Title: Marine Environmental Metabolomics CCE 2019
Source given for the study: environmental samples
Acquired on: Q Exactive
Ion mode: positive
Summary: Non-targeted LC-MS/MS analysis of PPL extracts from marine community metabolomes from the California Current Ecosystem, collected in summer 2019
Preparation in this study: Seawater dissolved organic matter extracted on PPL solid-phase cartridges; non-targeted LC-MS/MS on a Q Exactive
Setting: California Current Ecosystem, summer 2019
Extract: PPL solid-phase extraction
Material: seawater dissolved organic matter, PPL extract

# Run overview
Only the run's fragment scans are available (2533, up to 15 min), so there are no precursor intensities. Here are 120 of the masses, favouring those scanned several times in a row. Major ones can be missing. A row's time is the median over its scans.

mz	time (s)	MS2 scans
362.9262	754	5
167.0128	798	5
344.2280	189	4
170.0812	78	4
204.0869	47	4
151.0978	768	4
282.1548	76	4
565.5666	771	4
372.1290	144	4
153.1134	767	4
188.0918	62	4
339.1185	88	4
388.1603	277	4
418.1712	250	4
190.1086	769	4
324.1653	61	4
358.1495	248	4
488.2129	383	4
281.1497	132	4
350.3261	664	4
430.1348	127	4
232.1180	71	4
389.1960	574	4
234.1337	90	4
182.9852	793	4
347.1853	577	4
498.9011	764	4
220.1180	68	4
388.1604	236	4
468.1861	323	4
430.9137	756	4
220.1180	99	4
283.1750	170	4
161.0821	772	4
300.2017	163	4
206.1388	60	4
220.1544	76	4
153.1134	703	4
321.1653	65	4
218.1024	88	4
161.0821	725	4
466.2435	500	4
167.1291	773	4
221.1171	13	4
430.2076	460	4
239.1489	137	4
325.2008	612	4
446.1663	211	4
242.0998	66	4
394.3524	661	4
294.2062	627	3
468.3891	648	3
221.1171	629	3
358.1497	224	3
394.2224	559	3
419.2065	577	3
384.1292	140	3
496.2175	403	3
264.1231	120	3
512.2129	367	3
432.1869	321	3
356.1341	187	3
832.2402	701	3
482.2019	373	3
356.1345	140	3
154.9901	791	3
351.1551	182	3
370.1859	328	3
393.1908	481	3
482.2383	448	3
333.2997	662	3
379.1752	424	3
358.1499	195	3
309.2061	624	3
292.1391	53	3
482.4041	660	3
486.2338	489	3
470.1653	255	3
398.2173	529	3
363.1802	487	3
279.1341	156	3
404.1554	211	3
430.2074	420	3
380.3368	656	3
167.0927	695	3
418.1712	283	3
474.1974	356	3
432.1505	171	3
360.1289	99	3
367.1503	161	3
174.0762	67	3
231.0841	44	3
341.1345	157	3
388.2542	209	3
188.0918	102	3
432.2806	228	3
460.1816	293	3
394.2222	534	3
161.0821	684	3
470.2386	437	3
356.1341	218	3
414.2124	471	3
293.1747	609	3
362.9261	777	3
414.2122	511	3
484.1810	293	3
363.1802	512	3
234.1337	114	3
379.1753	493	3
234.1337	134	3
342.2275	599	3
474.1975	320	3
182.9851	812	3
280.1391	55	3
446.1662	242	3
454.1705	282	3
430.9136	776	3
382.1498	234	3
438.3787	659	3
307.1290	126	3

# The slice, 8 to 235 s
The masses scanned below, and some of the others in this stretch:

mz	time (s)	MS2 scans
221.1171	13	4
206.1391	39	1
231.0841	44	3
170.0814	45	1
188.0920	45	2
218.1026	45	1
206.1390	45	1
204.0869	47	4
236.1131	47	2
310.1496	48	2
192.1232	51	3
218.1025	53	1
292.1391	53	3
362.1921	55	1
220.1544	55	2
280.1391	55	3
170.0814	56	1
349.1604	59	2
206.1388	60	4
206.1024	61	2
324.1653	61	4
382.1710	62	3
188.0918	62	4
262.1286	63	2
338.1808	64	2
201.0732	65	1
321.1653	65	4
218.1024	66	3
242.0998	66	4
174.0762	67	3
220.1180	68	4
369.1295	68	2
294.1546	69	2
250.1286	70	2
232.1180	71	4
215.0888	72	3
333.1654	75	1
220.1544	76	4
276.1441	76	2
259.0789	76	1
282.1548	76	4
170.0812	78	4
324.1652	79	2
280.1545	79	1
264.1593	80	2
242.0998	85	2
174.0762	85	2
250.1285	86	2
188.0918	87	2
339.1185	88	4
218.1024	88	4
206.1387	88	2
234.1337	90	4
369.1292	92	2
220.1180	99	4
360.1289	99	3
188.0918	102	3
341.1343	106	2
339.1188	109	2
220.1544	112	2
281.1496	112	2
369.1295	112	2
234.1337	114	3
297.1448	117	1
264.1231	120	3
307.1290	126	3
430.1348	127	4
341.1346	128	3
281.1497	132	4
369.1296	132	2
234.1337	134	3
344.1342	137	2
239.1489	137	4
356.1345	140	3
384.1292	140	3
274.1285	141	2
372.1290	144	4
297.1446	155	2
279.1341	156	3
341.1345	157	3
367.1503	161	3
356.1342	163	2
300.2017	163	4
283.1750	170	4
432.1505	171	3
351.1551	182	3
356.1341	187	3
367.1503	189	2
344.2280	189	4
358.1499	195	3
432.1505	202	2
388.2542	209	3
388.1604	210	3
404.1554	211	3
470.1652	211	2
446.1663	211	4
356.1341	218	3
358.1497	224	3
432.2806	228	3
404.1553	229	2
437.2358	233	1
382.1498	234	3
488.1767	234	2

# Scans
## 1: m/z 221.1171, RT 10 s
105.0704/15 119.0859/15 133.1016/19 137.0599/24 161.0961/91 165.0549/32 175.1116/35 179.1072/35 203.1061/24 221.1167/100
Ion C13H17O3+, likely [M+H]+ of C13H16O3; structure open. Confidence 0.78.
Chance of each structure for C13H16O3 [M+H]+: CC(=O)C=CC12OC1(C)C=CC(=O)C2(C)C, p=0.29; 7-tert-butyl-1-oxaspiro[4.5]deca-6,9-diene-2,8-dione, CC(C)(C)C1=CC2(C=CC1=O)CCC(=O)O2, p=0.05; not listed, p=0.66
Annotated peaks: 105.0704 C8H9+; 119.0859 C9H11+; 133.1016 C10H13+; 137.0599 C8H9O2+; 161.0961 C11H13O+; 165.0549 C9H9O3+; 175.1116 C12H15O+; 179.1072 C11H15O2+; 221.1167 C13H17O3+ (precursor)

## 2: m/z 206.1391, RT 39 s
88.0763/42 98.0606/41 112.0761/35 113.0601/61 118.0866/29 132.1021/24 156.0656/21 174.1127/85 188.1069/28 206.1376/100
Ion formula C9H20NO4+; adduct and structure open. Confidence 0.98.
Annotated peaks: 88.0763 C4H10NO+; 98.0606 C5H8NO+; 112.0761 C6H10NO+; 113.0601 C6H9O2+; 118.0866 C5H12NO2+; 132.1021 C6H14NO2+; 174.1127 C8H16NO3+; 206.1376 C9H20NO4+ (precursor)

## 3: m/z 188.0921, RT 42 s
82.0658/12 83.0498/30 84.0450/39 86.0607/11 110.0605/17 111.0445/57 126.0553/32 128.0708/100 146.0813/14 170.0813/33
Ion formula C8H14NO4+; adduct and structure open. Confidence 1.00. Class: Organooxygen compounds.
Annotated peaks: 82.0658 C5H8N+; 83.0498 C5H7O+; 84.0450 C4H6NO+; 86.0607 C4H8NO+; 110.0605 C6H8NO+; 111.0445 C6H7O2+; 126.0553 C6H8NO2+; 128.0708 C6H10NO2+; 146.0813 C6H12NO3+; 170.0813 C8H12NO3+

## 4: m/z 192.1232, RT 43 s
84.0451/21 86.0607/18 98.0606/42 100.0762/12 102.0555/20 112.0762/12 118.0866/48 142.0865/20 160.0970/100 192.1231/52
Ion formula C8H18NO4+; adduct and structure open. Confidence 1.00. Class: Organooxygen compounds.
Annotated peaks: 84.0451 C4H6NO+; 86.0607 C4H8NO+; 98.0606 C5H8NO+; 100.0762 C5H10NO+; 102.0555 C4H8NO2+; 112.0762 C6H10NO+; 118.0866 C5H12NO2+; 142.0865 C7H12NO2+; 160.0970 C7H14NO3+; 192.1231 C8H18NO4+ (precursor)

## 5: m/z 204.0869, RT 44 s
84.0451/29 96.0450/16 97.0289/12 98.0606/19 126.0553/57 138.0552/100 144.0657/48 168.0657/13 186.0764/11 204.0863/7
Ion formula C8H14NO5+; adduct and structure open. Possibly formed in the source. Confidence 1.00.
Annotated peaks: 84.0451 C4H6NO+; 96.0450 C5H6NO+; 97.0289 C5H5O2+; 98.0606 C5H8NO+; 126.0553 C6H8NO2+; 138.0552 C7H8NO2+; 144.0657 C6H10NO3+; 168.0657 C8H10NO3+; 186.0764 C8H12NO4+; 204.0863 C8H14NO5+ (precursor)

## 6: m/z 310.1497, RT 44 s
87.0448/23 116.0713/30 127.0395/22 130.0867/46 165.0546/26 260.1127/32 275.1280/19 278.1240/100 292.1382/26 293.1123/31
Ion C12H24NO8+, likely [M+H]+ of C12H23NO8; structure open. Confidence 0.94. Class: Organooxygen compounds.
Annotated peaks: 87.0448 C4H7O2+; 116.0713 C5H10NO2+; 127.0395 C6H7O3+; 130.0867 C6H12NO2+; 165.0546 C9H9O3+; 278.1240 C11H20NO7+

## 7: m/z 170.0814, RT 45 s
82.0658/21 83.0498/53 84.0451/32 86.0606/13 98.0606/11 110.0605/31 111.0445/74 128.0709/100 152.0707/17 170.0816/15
Ion formula C8H12NO3+; adduct and structure open. Confidence 1.00.
Annotated peaks: 82.0658 C5H8N+; 83.0498 C5H7O+; 84.0451 C4H6NO+; 86.0606 C4H8NO+; 98.0606 C5H8NO+; 110.0605 C6H8NO+; 111.0445 C6H7O2+; 128.0709 C6H10NO2+; 152.0707 C8H10NO2+; 170.0816 C8H12NO3+ (precursor)

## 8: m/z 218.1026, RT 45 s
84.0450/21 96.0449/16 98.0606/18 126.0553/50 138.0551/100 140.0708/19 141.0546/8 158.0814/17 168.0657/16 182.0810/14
Ion formula C9H16NO5+; adduct and structure open. Confidence 1.00.
Annotated peaks: 84.0450 C4H6NO+; 96.0449 C5H6NO+; 98.0606 C5H8NO+; 126.0553 C6H8NO2+; 138.0551 C7H8NO2+; 140.0708 C7H10NO2+; 141.0546 C7H9O3+; 158.0814 C7H12NO3+; 168.0657 C8H10NO3+; 182.0810 C9H12NO3+

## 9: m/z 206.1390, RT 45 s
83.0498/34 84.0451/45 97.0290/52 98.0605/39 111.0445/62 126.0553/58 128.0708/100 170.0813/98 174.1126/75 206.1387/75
Ion formula C9H20NO4+; adduct and structure open. Confidence 1.00.
Annotated peaks: 83.0498 C5H7O+; 84.0451 C4H6NO+; 97.0290 C5H5O2+; 98.0605 C5H8NO+; 111.0445 C6H7O2+; 126.0553 C6H8NO2+; 128.0708 C6H10NO2+; 174.1126 C8H16NO3+; 206.1387 C9H20NO4+ (precursor)

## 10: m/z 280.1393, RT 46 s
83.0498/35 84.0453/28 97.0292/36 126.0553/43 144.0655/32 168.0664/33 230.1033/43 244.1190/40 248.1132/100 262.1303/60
Ion C11H22NO7+, likely [M+H]+ of C11H21NO7; structure open. Confidence 0.87.
Chance of each structure for C11H21NO7 [M+H]+: CC(C)C(NC(C=O)C(O)C(O)C(O)CO)C(=O)O, p=0.07; CCC(O)CC(=O)NC1C(O)OC(CO)C(O)C1O (in silico), p=0.04; not listed, p=0.89
Annotated peaks: 83.0498 C5H7O+; 84.0453 C4H6NO+; 97.0292 C5H5O2+; 126.0553 C6H8NO2+; 144.0655 C6H10NO3+; 168.0664 C8H10NO3+; 230.1033 C10H16NO5+; 244.1190 C11H18NO5+; 248.1132 C10H18NO6+; 262.1303 C11H20NO6+

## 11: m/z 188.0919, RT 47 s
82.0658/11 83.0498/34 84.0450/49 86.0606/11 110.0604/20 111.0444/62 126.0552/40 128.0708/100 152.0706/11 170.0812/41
Ion formula C8H14NO4+; adduct and structure open. Confidence 1.00. Class: Organooxygen compounds.
Annotated peaks: 82.0658 C5H8N+; 83.0498 C5H7O+; 84.0450 C4H6NO+; 86.0606 C4H8NO+; 110.0604 C6H8NO+; 111.0444 C6H7O2+; 126.0552 C6H8NO2+; 128.0708 C6H10NO2+; 152.0706 C8H10NO2+; 170.0812 C8H12NO3+

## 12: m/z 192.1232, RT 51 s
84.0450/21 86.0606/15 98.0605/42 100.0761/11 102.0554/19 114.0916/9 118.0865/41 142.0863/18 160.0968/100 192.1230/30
Ion formula C8H18NO4+; adduct and structure open. Confidence 1.00. Class: Organooxygen compounds.
Annotated peaks: 84.0450 C4H6NO+; 86.0606 C4H8NO+; 98.0605 C5H8NO+; 100.0761 C5H10NO+; 102.0554 C4H8NO2+; 114.0916 C6H12NO+; 118.0865 C5H12NO2+; 142.0863 C7H12NO2+; 160.0968 C7H14NO3+; 192.1230 C8H18NO4+ (precursor)

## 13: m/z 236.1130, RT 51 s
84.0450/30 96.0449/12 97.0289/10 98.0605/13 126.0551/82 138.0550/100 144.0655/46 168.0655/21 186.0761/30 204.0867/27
Likely Methyl 2-acetamido-2-deoxy-glucopyranoside, COC1OC(CO)C(O)C(O)C1NC(C)=O or a close isomer (C9H17NO6, [M+H]+). Confidence 0.78.
Annotated peaks: 84.0450 C4H6NO+; 96.0449 C5H6NO+; 97.0289 C5H5O2+; 98.0605 C5H8NO+; 126.0551 C6H8NO2+; 138.0550 C7H8NO2+; 144.0655 C6H10NO3+; 168.0655 C8H10NO3+; 186.0761 C8H12NO4+; 204.0867 C8H14NO5+

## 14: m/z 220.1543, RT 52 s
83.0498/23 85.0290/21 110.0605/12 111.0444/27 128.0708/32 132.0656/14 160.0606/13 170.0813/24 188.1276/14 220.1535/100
Small ions: 132.0656 C5H10NO3+.

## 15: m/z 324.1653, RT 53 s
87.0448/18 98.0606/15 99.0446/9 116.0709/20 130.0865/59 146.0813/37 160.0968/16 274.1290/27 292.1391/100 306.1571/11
Ion formula C13H26NO8+; adduct and structure open. Confidence 1.00. Class: Organooxygen compounds.
Annotated peaks: 87.0448 C4H7O2+; 98.0606 C5H8NO+; 99.0446 C5H7O2+; 116.0709 C5H10NO2+; 130.0865 C6H12NO2+; 146.0813 C6H12NO3+; 160.0968 C7H14NO3+; 274.1290 C12H20NO6+; 292.1391 C12H22NO7+; 306.1571 C13H24NO7+

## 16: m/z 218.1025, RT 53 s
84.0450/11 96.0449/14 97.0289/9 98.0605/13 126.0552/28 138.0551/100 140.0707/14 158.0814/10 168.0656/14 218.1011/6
Ion formula C9H16NO5+; adduct and structure open. Confidence 1.00. Class: Organooxygen compounds.
Annotated peaks: 84.0450 C4H6NO+; 96.0449 C5H6NO+; 97.0289 C5H5O2+; 98.0605 C5H8NO+; 126.0552 C6H8NO2+; 138.0551 C7H8NO2+; 140.0707 C7H10NO2+; 158.0814 C7H12NO3+; 168.0656 C8H10NO3+; 218.1011 C9H16NO5+ (precursor)

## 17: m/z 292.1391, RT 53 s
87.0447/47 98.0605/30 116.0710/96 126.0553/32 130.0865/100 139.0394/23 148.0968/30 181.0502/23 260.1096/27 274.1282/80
Comes out with scan 6, and the two masses fit one molecule, C12H23NO8, as [M+H]+ there and [M+H-H2O]+ here. So this ion is probably C12H22NO7+.
Annotated peaks: 87.0447 C4H7O2+; 98.0605 C5H8NO+; 116.0710 C5H10NO2+; 126.0553 C6H8NO2+; 130.0865 C6H12NO2+; 139.0394 C7H7O3+; 148.0968 C6H14NO3+; 181.0502 C9H9O4+

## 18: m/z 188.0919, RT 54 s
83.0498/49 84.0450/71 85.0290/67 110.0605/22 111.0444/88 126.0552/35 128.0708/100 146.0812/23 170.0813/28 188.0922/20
Ion formula C8H14NO4+; adduct and structure open. Confidence 1.00. Class: Organooxygen compounds.
Annotated peaks: 83.0498 C5H7O+; 84.0450 C4H6NO+; 85.0290 C4H5O2+; 110.0605 C6H8NO+; 111.0444 C6H7O2+; 126.0552 C6H8NO2+; 128.0708 C6H10NO2+; 146.0812 C6H12NO3+; 170.0813 C8H12NO3+; 188.0922 C8H14NO4+ (precursor)

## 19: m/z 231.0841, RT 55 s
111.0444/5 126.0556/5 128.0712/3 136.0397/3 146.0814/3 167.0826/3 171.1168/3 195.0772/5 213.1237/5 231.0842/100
Ion C8H16NaO6+, likely [M+Na]+ of C8H16O6; structure open.

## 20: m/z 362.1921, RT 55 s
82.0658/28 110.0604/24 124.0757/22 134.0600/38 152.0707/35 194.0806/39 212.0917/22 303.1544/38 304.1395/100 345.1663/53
Precursor loses NH3 to 345.1663. Small ions: 110.0604 C6H8NO+, 82.0658 C5H8N+.

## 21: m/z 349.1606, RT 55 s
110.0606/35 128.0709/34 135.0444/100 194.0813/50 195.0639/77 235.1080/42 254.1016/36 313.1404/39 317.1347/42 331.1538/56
Ion C14H25N2O8+, likely [M+H]+ of C14H24N2O8; structure open. Confidence 0.91.
Annotated peaks: 110.0606 C6H8NO+; 128.0709 C6H10NO2+; 135.0444 C8H7O2+; 235.1080 C12H15N2O3+; 313.1404 C14H21N2O6+; 317.1347 C13H21N2O7+

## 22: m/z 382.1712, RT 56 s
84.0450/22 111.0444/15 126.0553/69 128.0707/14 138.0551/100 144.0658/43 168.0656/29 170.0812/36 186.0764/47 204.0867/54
Ion C15H28NO10+, likely [M+H]+ of C15H27NO10; structure open. Confidence 0.96. Class: Organooxygen compounds.
Annotated peaks: 84.0450 C4H6NO+; 111.0444 C6H7O2+; 126.0553 C6H8NO2+; 128.0707 C6H10NO2+; 138.0551 C7H8NO2+; 144.0658 C6H10NO3+; 168.0656 C8H10NO3+; 170.0812 C8H12NO3+; 186.0764 C8H12NO4+; 204.0867 C8H14NO5+

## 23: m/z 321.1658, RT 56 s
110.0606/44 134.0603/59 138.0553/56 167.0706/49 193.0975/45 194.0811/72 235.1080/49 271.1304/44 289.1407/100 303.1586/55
Ion C13H25N2O7+, likely [M+H]+ of C13H24N2O7; structure open. Confidence 0.93.
Annotated peaks: 110.0606 C6H8NO+; 134.0603 C8H8NO+; 138.0553 C7H8NO2+; 167.0706 C9H11O3+; 193.0975 C10H13N2O2+; 194.0811 C10H12NO3+; 235.1080 C12H15N2O3+; 271.1304 C12H19N2O5+; 289.1407 C12H21N2O6+

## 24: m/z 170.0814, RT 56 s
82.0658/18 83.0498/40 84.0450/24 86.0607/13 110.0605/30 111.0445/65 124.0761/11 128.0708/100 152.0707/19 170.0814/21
Ion formula C8H12NO3+; adduct and structure open. Possibly formed in the source. Confidence 1.00.
Annotated peaks: 82.0658 C5H8N+; 83.0498 C5H7O+; 84.0450 C4H6NO+; 86.0607 C4H8NO+; 110.0605 C6H8NO+; 111.0445 C6H7O2+; 124.0761 C7H10NO+; 128.0708 C6H10NO2+; 152.0707 C8H10NO2+; 170.0814 C8H12NO3+ (precursor)

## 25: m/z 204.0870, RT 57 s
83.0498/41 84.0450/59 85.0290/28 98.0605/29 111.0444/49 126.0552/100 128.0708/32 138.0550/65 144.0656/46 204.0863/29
Ion formula C8H14NO5+; adduct and structure open. Confidence 1.00.
Annotated peaks: 83.0498 C5H7O+; 84.0450 C4H6NO+; 85.0290 C4H5O2+; 98.0605 C5H8NO+; 111.0444 C6H7O2+; 126.0552 C6H8NO2+; 128.0708 C6H10NO2+; 138.0550 C7H8NO2+; 144.0656 C6H10NO3+; 204.0863 C8H14NO5+ (precursor)

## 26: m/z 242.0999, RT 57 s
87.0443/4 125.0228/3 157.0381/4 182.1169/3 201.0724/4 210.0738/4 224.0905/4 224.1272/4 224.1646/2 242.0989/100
Precursor loses H2O to 224.0905, CH4O to 210.0738. Small ions: 87.0443 C4H7O2+.

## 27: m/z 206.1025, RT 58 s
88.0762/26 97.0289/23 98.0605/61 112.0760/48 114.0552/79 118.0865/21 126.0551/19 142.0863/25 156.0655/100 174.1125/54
Ion C8H16NO5+, likely [M+H]+ of C8H15NO5; structure open. Confidence 0.96.
Annotated peaks: 88.0762 C4H10NO+; 97.0289 C5H5O2+; 98.0605 C5H8NO+; 112.0760 C6H10NO+; 114.0552 C5H8NO2+; 118.0865 C5H12NO2+; 126.0551 C6H8NO2+; 142.0863 C7H12NO2+; 156.0655 C7H10NO3+

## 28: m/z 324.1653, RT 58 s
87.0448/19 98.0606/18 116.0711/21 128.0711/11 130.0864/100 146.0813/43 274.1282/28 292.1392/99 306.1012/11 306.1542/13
Ion C13H26NO8+, likely [M+H]+ of C13H25NO8; structure open. Confidence 0.96. Class: Organooxygen compounds.
Annotated peaks: 87.0448 C4H7O2+; 98.0606 C5H8NO+; 116.0711 C5H10NO2+; 128.0711 C6H10NO2+; 130.0864 C6H12NO2+; 146.0813 C6H12NO3+; 292.1392 C12H22NO7+

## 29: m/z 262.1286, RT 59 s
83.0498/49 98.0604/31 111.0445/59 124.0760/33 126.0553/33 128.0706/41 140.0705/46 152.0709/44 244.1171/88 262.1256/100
Ion C11H20NO6+, likely [M+H]+ of C11H19NO6; structure open. Confidence 0.73.
Annotated peaks: 83.0498 C5H7O+; 98.0604 C5H8NO+; 111.0445 C6H7O2+; 124.0760 C7H10NO+; 126.0553 C6H8NO2+; 128.0706 C6H10NO2+; 140.0705 C7H10NO2+; 152.0709 C8H10NO2+

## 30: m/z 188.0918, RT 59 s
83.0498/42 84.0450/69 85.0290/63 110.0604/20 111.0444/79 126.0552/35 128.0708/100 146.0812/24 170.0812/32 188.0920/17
Comes out with scan 27, and the two masses fit one molecule, C8H15NO5, as [M+H]+ there and [M+H-H2O]+ here. That would make the ion C8H14NO4+.
Annotated peaks: 83.0498 C5H7O+; 84.0450 C4H6NO+; 85.0290 C4H5O2+; 110.0604 C6H8NO+; 111.0444 C6H7O2+; 126.0552 C6H8NO2+; 128.0708 C6H10NO2+; 146.0812 C6H12NO3+; 170.0812 C8H12NO3+; 188.0920 C8H14NO4+ (precursor)

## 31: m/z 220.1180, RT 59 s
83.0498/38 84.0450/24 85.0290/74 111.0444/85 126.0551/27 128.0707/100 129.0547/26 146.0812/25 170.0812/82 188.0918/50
Ion C9H18NO5+, likely [M+H]+ of C9H17NO5; structure open. Confidence 0.99. Class: Organooxygen compounds.
Annotated peaks: 83.0498 C5H7O+; 84.0450 C4H6NO+; 85.0290 C4H5O2+; 111.0444 C6H7O2+; 126.0551 C6H8NO2+; 128.0707 C6H10NO2+; 129.0547 C6H9O3+; 146.0812 C6H12NO3+; 170.0812 C8H12NO3+; 188.0918 C8H14NO4+

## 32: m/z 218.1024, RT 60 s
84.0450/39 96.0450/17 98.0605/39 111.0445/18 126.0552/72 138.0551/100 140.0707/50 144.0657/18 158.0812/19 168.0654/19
Ion formula C9H16NO5+; adduct and structure open. Confidence 1.00.
Annotated peaks: 84.0450 C4H6NO+; 96.0450 C5H6NO+; 98.0605 C5H8NO+; 111.0445 C6H7O2+; 126.0552 C6H8NO2+; 138.0551 C7H8NO2+; 140.0707 C7H10NO2+; 144.0657 C6H10NO3+; 158.0812 C7H12NO3+; 168.0654 C8H10NO3+

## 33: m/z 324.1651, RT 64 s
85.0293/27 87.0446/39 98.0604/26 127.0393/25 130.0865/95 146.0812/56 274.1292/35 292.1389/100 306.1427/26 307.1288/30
Best ion formula, uncertain: C13H26NO8+. Confidence 0.69.
Annotated peaks: 85.0293 C4H5O2+; 87.0446 C4H7O2+; 98.0604 C5H8NO+; 127.0393 C6H7O3+; 130.0865 C6H12NO2+; 146.0812 C6H12NO3+; 274.1292 C12H20NO6+

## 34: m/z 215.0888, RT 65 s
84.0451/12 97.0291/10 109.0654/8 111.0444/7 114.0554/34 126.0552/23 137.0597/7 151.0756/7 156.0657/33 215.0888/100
Best ion formula, uncertain: C8H16NaO5+. This scan alone may not settle the call.

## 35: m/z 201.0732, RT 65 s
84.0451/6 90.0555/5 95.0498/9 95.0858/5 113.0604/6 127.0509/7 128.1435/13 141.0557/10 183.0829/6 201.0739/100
Best ion formula, uncertain: C7H14NaO5+. This scan alone may not settle the call.

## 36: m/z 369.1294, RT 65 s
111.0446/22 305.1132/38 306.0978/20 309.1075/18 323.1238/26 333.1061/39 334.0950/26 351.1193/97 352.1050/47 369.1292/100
Best ion formula, uncertain: C16H21N2O8+. This scan alone may not settle the call. Confidence 0.89.
Annotated peaks: 111.0446 C6H7O2+; 305.1132 C15H17N2O5+; 306.0978 C15H16NO6+; 323.1238 C15H19N2O6+; 351.1193 C16H19N2O7+; 352.1050 C16H18NO8+; 369.1292 C16H21N2O8+ (precursor)

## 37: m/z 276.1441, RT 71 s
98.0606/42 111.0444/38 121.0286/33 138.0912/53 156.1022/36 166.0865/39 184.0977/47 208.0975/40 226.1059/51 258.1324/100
Best ion formula, uncertain: C12H22NO6+. Confidence 0.88.
Annotated peaks: 98.0606 C5H8NO+; 111.0444 C6H7O2+; 121.0286 C7H5O2+; 138.0912 C8H12NO+; 156.1022 C8H14NO2+; 166.0865 C9H12NO2+; 184.0977 C9H14NO3+; 208.0975 C11H14NO3+

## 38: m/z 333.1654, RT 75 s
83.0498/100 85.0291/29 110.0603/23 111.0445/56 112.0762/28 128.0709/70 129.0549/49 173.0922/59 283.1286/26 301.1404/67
Ion C14H25N2O7+, likely [M+H]+ of C14H24N2O7; structure open. Confidence 0.75.
Annotated peaks: 83.0498 C5H7O+; 85.0291 C4H5O2+; 110.0603 C6H8NO+; 111.0445 C6H7O2+; 112.0762 C6H10NO+; 128.0709 C6H10NO2+; 129.0549 C6H9O3+; 173.0922 C7H13N2O3+; 301.1404 C13H21N2O6+

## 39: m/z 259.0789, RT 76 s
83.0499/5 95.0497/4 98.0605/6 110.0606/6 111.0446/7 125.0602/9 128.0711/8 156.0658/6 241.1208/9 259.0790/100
Ion formula C9H16NaO7+; adduct and structure open. This ion alone may not settle the call.

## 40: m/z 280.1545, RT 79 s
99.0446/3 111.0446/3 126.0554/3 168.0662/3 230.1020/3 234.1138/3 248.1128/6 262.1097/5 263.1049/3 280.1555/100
Best ion formula, uncertain: C15H22NO4+. Confidence 0.82.
Annotated peaks: 99.0446 C5H7O2+; 111.0446 C6H7O2+; 126.0554 C6H8NO2+; 168.0662 C8H10NO3+; 234.1138 C13H16NO3+; 280.1555 C15H22NO4+ (precursor)

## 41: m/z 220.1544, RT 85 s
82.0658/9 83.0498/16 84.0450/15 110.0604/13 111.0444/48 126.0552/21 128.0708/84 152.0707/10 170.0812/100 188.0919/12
Ion C10H22NO4+, likely [M+H]+ of C10H21NO4; structure open. Some main peaks are unassigned, so the spectrum may be mixed.

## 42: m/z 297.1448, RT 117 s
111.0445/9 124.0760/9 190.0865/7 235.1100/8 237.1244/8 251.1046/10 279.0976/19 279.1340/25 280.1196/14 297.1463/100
Best ion formula, uncertain: C14H21N2O5+. Confidence 0.76.
Annotated peaks: 111.0445 C6H7O2+; 124.0760 C7H10NO+; 190.0865 C11H12NO2+; 237.1244 C12H17N2O3+; 251.1046 C12H15N2O4+; 279.1340 C14H19N2O4+; 280.1196 C14H18NO5+; 297.1463 C14H21N2O5+ (precursor)

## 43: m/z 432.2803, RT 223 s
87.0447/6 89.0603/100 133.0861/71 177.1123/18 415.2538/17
Likely Nonaethylene glycol, OCCOCCOCCOCCOCCOCCOCCOCCOCCO (C18H38O10, [M+NH4]+). Confidence 0.87.
Chance of each structure for C18H38O10 [M+NH4]+: Nonaethylene glycol, OCCOCCOCCOCCOCCOCCOCCOCCOCCO, p=0.87; not listed, p=0.13
Annotated peaks: 87.0447 C4H7O2+; 89.0603 C4H9O2+; 133.0861 C6H13O3+; 177.1123 C8H17O4+; 415.2538 C18H39O10+

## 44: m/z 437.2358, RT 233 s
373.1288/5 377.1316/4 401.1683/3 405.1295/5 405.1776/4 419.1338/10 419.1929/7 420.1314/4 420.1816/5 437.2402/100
Comes out with scan 43, and together they fit one molecule, C18H38O10, as [M+NH4]+ there and [M+Na]+ here. Without that clue: No annotation.

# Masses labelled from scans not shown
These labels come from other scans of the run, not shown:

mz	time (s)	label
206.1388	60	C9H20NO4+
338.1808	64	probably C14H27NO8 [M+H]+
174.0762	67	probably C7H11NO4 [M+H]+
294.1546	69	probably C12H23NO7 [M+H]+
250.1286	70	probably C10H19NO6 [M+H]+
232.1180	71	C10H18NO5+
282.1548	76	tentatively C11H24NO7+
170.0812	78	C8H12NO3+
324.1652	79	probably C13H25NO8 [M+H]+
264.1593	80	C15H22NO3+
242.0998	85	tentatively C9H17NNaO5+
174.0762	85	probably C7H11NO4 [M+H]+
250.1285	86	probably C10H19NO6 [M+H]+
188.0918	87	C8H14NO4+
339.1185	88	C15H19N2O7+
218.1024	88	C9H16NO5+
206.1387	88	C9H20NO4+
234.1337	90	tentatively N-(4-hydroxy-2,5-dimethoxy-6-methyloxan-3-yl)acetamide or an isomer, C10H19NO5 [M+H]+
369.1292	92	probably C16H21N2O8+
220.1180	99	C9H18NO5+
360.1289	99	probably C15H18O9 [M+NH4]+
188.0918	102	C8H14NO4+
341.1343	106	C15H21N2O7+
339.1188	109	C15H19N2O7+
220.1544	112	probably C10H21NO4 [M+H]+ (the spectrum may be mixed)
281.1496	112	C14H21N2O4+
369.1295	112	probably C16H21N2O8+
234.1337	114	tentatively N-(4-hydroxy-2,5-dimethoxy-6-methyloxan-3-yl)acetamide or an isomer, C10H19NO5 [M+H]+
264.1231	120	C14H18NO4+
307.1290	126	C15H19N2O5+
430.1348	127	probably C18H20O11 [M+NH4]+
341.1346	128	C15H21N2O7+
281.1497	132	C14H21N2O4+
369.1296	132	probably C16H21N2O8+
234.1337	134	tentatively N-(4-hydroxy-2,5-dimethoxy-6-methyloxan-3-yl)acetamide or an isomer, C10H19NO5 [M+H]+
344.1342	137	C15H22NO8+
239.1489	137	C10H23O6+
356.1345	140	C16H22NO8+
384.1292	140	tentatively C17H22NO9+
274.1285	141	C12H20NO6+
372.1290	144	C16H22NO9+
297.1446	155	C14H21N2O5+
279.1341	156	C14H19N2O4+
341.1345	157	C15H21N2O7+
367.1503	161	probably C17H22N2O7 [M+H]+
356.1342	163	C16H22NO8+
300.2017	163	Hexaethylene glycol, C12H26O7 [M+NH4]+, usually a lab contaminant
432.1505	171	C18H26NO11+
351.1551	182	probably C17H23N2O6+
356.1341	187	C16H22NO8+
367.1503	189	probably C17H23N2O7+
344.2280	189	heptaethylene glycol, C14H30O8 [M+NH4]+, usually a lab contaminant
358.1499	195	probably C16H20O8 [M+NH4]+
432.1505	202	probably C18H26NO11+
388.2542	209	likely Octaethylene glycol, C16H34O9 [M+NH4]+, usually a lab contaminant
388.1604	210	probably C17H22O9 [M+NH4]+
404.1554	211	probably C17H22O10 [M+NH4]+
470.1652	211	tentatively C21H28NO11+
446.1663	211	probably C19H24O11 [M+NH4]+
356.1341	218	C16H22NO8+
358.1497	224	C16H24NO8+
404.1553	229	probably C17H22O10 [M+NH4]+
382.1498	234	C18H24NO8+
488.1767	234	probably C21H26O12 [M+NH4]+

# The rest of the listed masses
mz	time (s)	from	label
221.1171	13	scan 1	probably C13H16O3 [M+H]+
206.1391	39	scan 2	C9H20NO4+
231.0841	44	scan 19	probably C8H16O6 [M+Na]+
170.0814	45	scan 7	C8H12NO3+
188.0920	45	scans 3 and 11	C8H14NO4+
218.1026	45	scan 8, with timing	probably [M+H-H2O]+ of the molecule that gives 236.1131 (likely Methyl 2-acetamido-2-deoxy-glucopyranoside or an isomer)
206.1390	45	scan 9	C9H20NO4+
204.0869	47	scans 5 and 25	C8H14NO5+
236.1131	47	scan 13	likely Methyl 2-acetamido-2-deoxy-glucopyranoside or an isomer, C9H17NO6 [M+H]+
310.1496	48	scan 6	probably C12H23NO8 [M+H]+
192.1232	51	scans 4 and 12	C8H18NO4+
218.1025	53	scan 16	C9H16NO5+
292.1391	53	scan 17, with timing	probably [M+H-H2O]+ of the molecule that gives 310.1496 (C12H23NO8)
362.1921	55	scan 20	unlabelled
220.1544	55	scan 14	unlabelled
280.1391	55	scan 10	probably C11H21NO7 [M+H]+
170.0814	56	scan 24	C8H12NO3+
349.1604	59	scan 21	probably C14H24N2O8 [M+H]+
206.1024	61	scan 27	probably C8H15NO5 [M+H]+
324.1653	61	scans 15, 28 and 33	probably C13H25NO8 [M+H]+
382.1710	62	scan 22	probably C15H27NO10 [M+H]+
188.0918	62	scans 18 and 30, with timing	probably [M+H-H2O]+ of the molecule that gives 206.1024 (C8H15NO5)
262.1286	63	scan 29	probably C11H19NO6 [M+H]+
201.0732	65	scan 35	tentatively C7H14NaO5+
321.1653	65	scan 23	probably C13H24N2O7 [M+H]+
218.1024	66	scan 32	C9H16NO5+
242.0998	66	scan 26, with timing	probably [M+Na]+ of the molecule that gives 220.1180 (C9H17NO5)
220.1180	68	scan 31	probably C9H17NO5 [M+H]+
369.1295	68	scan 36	tentatively C16H21N2O8+
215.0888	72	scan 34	tentatively C8H16NaO5+
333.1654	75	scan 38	probably C14H24N2O7 [M+H]+
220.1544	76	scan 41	probably C10H21NO4 [M+H]+ (the spectrum may be mixed)
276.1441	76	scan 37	tentatively C12H22NO6+
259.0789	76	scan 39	probably C9H16NaO7+
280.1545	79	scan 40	tentatively C15H22NO4+
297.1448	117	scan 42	tentatively C14H21N2O5+
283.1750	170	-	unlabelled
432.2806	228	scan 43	likely Nonaethylene glycol, C18H38O10 [M+NH4]+, usually a lab contaminant
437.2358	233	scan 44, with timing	probably [M+Na]+ of the molecule that gives 432.2806 (likely Nonaethylene glycol), usually a lab contaminant

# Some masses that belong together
- At 47 s, 2 masses probably come from one molecule, likely Methyl 2-acetamido-2-deoxy-glucopyranoside or an isomer (C9H17NO6): 236.1131 [M+H]+ and 218.1026 [M+H-H2O]+.
- At 48 s, 2 masses probably come from one molecule, C12H23NO8: 310.1496 [M+H]+ and 292.1391 [M+H-H2O]+.
- At 61 s, 2 masses probably come from one molecule, C8H15NO5: 206.1024 [M+H]+ and 188.0918 [M+H-H2O]+.
- At 68 s, 2 masses probably come from one molecule, C9H17NO5: 220.1180 [M+H]+ and 242.0998 [M+Na]+.
- At 228 s, 2 masses probably come from one molecule, likely Nonaethylene glycol (C18H38O10), usually a lab contaminant: 432.2806 [M+NH4]+ and 437.2358 [M+Na]+.